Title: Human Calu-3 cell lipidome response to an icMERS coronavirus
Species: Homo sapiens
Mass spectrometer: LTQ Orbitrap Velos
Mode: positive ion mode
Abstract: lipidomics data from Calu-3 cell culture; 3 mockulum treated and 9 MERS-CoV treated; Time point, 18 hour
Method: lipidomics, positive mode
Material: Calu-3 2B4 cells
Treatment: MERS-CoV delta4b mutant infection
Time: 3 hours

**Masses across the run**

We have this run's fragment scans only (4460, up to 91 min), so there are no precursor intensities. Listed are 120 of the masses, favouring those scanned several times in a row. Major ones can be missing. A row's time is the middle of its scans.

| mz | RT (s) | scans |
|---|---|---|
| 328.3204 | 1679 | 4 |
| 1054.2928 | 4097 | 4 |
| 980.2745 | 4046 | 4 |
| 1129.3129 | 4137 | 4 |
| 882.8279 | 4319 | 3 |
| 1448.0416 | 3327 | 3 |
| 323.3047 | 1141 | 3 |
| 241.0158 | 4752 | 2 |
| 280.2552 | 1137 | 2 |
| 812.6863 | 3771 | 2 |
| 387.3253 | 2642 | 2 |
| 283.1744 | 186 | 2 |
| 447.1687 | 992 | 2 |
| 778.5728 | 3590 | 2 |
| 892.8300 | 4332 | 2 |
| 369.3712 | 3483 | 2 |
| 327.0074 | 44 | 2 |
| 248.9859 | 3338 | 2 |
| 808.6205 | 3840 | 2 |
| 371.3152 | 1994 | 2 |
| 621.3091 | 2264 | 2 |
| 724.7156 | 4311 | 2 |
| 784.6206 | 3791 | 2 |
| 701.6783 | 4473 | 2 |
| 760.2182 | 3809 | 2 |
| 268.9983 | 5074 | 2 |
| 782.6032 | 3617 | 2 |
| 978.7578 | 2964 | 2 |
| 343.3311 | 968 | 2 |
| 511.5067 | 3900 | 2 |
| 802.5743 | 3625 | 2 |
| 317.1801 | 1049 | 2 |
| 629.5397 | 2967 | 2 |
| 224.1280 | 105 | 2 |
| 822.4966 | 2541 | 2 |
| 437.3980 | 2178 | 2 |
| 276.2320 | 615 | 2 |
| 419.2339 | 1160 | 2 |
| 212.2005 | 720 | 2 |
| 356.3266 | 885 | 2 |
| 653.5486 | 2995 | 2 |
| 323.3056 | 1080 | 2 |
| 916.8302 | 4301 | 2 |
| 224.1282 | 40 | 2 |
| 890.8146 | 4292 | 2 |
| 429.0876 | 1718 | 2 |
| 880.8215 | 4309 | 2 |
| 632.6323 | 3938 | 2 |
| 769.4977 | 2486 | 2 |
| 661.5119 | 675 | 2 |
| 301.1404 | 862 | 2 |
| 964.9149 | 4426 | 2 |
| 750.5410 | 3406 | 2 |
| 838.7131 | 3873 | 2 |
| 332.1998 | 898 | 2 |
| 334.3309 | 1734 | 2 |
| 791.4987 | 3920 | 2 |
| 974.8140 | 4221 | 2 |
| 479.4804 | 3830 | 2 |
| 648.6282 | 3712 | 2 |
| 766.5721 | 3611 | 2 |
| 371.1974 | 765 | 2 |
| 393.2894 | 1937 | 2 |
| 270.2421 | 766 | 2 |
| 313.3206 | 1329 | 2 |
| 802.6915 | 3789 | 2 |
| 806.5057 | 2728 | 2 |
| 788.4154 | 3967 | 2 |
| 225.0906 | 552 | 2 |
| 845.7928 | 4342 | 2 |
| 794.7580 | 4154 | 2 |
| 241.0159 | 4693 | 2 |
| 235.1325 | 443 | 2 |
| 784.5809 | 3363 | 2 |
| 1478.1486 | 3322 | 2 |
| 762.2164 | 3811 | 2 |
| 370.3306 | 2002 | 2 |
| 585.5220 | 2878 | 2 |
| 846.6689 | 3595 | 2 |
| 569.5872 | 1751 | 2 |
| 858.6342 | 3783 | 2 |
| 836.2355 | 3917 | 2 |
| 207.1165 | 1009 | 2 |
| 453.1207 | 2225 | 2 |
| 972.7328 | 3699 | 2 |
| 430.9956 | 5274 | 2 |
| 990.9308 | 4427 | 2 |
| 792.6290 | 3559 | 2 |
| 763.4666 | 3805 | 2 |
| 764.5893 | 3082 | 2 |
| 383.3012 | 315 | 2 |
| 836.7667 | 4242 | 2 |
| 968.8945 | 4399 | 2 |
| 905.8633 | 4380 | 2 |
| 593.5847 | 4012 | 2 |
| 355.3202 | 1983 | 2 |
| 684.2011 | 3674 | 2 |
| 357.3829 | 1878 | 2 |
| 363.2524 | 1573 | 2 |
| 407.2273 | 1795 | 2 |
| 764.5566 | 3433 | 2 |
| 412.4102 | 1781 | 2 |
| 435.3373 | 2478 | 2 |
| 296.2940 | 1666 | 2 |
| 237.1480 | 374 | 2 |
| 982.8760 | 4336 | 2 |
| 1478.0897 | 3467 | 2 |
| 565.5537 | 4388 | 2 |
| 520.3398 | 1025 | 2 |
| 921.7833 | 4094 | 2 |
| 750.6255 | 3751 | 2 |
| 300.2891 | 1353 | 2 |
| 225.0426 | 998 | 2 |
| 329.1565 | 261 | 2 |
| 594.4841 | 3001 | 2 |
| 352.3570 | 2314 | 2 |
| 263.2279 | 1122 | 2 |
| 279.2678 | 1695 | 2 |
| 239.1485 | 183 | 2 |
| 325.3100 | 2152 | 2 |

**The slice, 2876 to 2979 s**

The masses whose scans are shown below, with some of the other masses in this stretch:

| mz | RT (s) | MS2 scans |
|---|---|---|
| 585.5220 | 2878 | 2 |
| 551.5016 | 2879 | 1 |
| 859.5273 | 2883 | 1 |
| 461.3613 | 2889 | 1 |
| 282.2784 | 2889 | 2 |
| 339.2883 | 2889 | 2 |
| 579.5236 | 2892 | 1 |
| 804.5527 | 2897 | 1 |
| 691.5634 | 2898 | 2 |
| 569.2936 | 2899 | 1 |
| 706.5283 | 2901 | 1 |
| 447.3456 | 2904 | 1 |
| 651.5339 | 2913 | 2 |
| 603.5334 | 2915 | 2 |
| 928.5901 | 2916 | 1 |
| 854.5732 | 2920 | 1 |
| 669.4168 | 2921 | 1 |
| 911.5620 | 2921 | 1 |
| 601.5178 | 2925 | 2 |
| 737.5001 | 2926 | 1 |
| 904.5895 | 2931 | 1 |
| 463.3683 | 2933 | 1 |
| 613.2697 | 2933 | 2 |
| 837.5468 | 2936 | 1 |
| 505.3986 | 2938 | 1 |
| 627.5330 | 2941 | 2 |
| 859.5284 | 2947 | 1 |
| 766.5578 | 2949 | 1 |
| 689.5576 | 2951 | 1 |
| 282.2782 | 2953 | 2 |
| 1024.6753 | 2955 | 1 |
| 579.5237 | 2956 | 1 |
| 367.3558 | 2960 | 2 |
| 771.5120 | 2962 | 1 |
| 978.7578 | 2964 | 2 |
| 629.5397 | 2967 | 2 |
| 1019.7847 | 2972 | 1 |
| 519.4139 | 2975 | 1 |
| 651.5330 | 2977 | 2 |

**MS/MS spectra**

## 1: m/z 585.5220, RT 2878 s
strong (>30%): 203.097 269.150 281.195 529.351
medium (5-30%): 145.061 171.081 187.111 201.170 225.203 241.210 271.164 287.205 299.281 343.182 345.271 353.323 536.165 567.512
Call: Tentative composition C39H69O3+. This scan alone may not settle the call. Some main peaks are unassigned, so the spectrum may be mixed.

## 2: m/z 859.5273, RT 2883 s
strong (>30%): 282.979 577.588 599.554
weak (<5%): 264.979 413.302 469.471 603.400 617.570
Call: Tentative composition C43H81NaO13P+. This scan alone may not settle the call.

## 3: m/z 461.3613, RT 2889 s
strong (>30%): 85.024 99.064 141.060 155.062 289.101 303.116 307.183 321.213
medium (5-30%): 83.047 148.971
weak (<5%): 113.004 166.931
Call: Composition C29H49O4+; not identified further. This scan alone may not settle the call. Some main peaks are unassigned, so the spectrum may be mixed.

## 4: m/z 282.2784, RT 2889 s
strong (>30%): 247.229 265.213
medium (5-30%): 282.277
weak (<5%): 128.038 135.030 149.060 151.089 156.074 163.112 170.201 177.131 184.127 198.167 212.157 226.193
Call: Tentative composition C18H36NO+. Some main peaks are unassigned, so the spectrum may be mixed.

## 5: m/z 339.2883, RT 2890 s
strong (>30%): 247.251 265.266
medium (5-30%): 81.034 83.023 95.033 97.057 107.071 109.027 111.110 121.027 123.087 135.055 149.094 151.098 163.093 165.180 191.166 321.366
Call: Composition C21H39O3+; not identified further. This scan alone may not settle the call.

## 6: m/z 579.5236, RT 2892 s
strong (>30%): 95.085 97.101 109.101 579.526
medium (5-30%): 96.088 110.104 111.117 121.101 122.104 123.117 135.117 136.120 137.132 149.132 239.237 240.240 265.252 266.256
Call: Fragments with one fitting formula: 149.132 C11H17+, 137.132 C10H17+, 135.117 C10H15+, 123.117 C9H15+, 121.101 C9H13+, 111.117 C8H15+, 109.101 C8H13+, 97.101 C7H13+, 95.085 C7H11+. Formula candidates: C39H67N2O+ 0.32.

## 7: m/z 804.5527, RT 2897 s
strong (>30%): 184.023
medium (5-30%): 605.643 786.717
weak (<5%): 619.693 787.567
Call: A weak lead: PC 38:7, C46H78NO8P, [M+H]+. This scan alone may not settle the call. Confidence 0.66.
Peaks: 184.023: C7H6NO5+

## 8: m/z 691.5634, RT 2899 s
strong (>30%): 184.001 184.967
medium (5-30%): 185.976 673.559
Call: Reads as inorganic or metal-containing ion. This scan alone may not settle the call. Confidence 0.78.

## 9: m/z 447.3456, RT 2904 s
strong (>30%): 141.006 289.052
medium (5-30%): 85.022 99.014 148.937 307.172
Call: Tentative composition C28H47O4+. This scan alone may not settle the call. Some main peaks are unassigned, so the spectrum may be mixed.

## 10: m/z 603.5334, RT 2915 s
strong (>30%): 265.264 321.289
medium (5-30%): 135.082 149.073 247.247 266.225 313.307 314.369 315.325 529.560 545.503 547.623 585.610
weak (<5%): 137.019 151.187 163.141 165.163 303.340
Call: Tentative composition C39H71O4+.

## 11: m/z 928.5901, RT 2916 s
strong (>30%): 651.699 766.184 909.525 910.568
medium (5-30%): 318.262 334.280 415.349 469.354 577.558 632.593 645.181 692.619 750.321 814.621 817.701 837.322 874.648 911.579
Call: Tentative composition C49H87NO13P+. This scan alone may not settle the call.

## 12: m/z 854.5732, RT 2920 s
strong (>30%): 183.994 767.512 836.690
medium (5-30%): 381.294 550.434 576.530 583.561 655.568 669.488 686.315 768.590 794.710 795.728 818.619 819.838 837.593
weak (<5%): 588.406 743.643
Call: Tentative composition C43H85NO13P+. This scan alone may not settle the call.

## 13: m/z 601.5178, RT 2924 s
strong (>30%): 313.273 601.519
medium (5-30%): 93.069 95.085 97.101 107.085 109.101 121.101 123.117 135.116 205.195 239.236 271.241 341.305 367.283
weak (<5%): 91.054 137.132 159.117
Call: Tentative composition C39H69O4+.
Peaks: 91.054: C7H7+; 93.069: C7H9+; 95.085: C7H11+; 97.101: C7H13+; 107.085: C8H11+; 109.101: C8H13+; 121.101: C9H13+; 123.117: C9H15+; 135.116: C10H15+; 137.132: C10H17+; 159.117: C12H15+; 205.195: C15H25+; 239.236: C16H31O+; 271.241: C20H31+; 313.273: C19H37O3+; 341.305: C21H41O3+; 367.283: C22H39O4+; 601.519: C39H69O4+ (precursor)

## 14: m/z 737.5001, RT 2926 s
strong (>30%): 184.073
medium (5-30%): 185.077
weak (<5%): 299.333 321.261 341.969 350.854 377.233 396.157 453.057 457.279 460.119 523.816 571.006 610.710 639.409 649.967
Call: Tentative composition C44H70N2O5P+. This ion alone may not settle the call. Confidence 0.56.
Peaks: 184.073: C5H15NO4P+

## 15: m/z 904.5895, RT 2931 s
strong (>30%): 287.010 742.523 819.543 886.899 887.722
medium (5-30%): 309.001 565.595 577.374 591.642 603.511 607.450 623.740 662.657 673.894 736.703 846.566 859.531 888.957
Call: Tentative composition C47H87NO13P+.

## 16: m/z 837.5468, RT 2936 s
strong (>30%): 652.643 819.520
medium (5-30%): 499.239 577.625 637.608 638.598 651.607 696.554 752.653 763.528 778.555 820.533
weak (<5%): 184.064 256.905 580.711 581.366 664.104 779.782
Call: Tentative composition C43H82O13P+. This ion alone may not settle the call. Some main peaks are unassigned, so the spectrum may be mixed.

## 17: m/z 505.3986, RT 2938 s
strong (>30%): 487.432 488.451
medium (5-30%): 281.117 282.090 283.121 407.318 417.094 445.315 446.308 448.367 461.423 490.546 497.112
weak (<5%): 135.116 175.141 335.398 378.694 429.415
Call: Reads as siloxane background ion. This scan alone may not settle the call. Confidence 0.93.

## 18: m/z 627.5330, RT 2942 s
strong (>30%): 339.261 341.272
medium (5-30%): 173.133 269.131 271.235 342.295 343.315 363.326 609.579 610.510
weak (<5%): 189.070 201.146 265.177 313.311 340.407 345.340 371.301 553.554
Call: Tentative composition C41H71O4+. This scan alone may not settle the call.

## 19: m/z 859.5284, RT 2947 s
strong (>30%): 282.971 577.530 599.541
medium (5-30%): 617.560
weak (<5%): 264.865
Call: Tentative composition C43H81NaO13P+. This scan alone may not settle the call.

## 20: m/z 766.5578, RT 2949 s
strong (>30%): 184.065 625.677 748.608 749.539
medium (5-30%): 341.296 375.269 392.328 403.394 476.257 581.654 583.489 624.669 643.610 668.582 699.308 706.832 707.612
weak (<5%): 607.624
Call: Tentative composition C40H81NO10P+. This scan alone may not settle the call.

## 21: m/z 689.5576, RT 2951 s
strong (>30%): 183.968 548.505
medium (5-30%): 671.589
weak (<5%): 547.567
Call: Tentative composition C38H78N2O6P+. This scan alone may not settle the call.

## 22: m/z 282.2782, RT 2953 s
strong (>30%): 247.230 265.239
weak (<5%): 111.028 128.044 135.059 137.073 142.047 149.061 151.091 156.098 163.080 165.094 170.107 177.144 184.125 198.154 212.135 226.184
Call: Composition C18H36NO+; not identified further. This scan alone may not settle the call.

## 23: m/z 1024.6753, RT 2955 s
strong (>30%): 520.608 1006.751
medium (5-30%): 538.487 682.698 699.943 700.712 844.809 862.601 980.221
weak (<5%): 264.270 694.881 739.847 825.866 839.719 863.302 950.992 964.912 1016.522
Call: Tentative composition C52H98NO18+. Some main peaks are unassigned, so the spectrum may be mixed.

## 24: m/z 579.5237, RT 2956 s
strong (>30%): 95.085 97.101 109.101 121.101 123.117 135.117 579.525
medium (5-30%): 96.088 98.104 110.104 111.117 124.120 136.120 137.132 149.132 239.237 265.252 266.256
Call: Fragments with one fitting formula: 149.132 C11H17+, 137.132 C10H17+, 135.117 C10H15+, 123.117 C9H15+, 121.101 C9H13+, 111.117 C8H15+, 109.101 C8H13+, 97.101 C7H13+, 95.085 C7H11+. Formula candidates: C39H67N2O+ 0.15.

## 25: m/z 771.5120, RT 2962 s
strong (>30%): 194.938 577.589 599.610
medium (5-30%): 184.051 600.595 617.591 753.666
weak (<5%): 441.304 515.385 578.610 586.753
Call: Tentative composition C40H77NaO10P+. This scan alone may not settle the call.

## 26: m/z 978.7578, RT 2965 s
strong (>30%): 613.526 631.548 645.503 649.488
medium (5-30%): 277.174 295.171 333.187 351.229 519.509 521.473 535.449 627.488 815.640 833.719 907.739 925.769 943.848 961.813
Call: Tentative composition C57H104NO11+. This scan alone may not settle the call.

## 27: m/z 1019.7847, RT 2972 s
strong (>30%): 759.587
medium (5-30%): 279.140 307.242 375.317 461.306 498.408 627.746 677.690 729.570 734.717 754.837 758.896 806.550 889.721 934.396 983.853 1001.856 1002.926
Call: Tentative composition C59H107N2O11+. This ion alone may not settle the call. Confidence 0.68.
Peaks: 307.242: C23H31+; 461.306: C31H41O3+; 498.408: C36H52N+; 677.690: C44H89N2O2+; 734.717: C51H92NO+; 759.587: C45H79N2O7+; 889.721: C53H97N2O8+

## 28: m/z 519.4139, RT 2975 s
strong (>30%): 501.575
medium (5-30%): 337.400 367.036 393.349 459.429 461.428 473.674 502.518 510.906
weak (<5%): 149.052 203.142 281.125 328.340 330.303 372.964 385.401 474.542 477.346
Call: Tentative composition C31H55N2O4+. This scan alone may not settle the call.

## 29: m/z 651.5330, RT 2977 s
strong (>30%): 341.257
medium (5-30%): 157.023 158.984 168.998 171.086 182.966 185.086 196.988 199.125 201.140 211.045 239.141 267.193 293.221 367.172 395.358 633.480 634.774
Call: Composition C43H71O4+; not identified further. This scan alone may not settle the call.

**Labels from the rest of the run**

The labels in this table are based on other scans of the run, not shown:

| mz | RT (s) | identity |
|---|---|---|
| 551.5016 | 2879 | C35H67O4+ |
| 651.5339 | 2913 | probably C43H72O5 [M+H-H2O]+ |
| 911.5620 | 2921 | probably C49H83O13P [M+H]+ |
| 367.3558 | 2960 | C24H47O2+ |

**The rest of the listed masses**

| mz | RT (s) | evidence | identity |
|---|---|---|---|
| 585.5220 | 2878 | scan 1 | tentatively C39H69O3+ (the spectrum may be mixed) |
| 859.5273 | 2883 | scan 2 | tentatively C43H81NaO13P+ |
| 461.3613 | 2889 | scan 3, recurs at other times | probably C29H49O4+ (the spectrum may be mixed) (perhaps background, or a peak's tail) |
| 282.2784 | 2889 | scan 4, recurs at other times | tentatively C18H36NO+ (the spectrum may be mixed) (perhaps background, or a peak's tail) |
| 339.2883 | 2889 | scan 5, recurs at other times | probably C21H39O3+ (perhaps background, or a peak's tail) |
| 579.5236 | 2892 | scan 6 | unlabelled |
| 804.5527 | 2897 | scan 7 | tentatively PC 38:7, C46H78NO8P [M+H]+ |
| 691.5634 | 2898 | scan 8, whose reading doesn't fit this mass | unlabelled |
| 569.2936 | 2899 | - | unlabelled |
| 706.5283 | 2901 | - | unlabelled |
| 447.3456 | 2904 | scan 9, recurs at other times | tentatively C28H47O4+ (the spectrum may be mixed) (perhaps background, or a peak's tail) |
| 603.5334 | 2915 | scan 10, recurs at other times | tentatively C39H71O4+ (perhaps background, or a peak's tail) |
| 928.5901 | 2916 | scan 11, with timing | probably [M+NH4]+ of the molecule that gives 911.5620 (C49H83O13P) |
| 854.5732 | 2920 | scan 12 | tentatively C43H85NO13P+ |
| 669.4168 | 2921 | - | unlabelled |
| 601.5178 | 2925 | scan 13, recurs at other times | tentatively C39H69O4+ (perhaps background, or a peak's tail) |
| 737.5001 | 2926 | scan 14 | tentatively C44H70N2O5P+ |
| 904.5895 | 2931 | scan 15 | tentatively C47H87NO13P+ |
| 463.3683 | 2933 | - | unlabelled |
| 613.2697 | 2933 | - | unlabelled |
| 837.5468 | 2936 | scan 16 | tentatively C43H82O13P+ (the spectrum may be mixed) |
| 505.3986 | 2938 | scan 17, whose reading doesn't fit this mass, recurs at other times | unlabelled (perhaps background, or a peak's tail) |
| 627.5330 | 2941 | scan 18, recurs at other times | tentatively C41H71O4+ (perhaps background, or a peak's tail) |
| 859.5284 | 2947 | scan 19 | tentatively C43H81NaO13P+ |
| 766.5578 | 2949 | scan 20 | tentatively C40H81NO10P+ |
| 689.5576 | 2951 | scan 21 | tentatively C38H78N2O6P+ |
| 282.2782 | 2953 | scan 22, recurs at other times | probably C18H36NO+ (perhaps background, or a peak's tail) |
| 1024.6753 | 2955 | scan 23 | tentatively C52H98NO18+ (the spectrum may be mixed) |
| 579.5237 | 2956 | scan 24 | unlabelled |
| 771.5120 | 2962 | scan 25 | tentatively C40H77NaO10P+ |
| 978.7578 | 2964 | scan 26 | tentatively C57H104NO11+ |
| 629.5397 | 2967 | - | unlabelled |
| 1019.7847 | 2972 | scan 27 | tentatively C59H107N2O11+ |
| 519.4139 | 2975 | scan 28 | tentatively C31H55N2O4+ |
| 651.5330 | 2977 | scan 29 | probably C43H71O4+ |

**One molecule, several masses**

- At 2921 s, 2 masses probably come from one molecule, C49H83O13P: 911.5620 [M+H]+ and 928.5901 [M+NH4]+.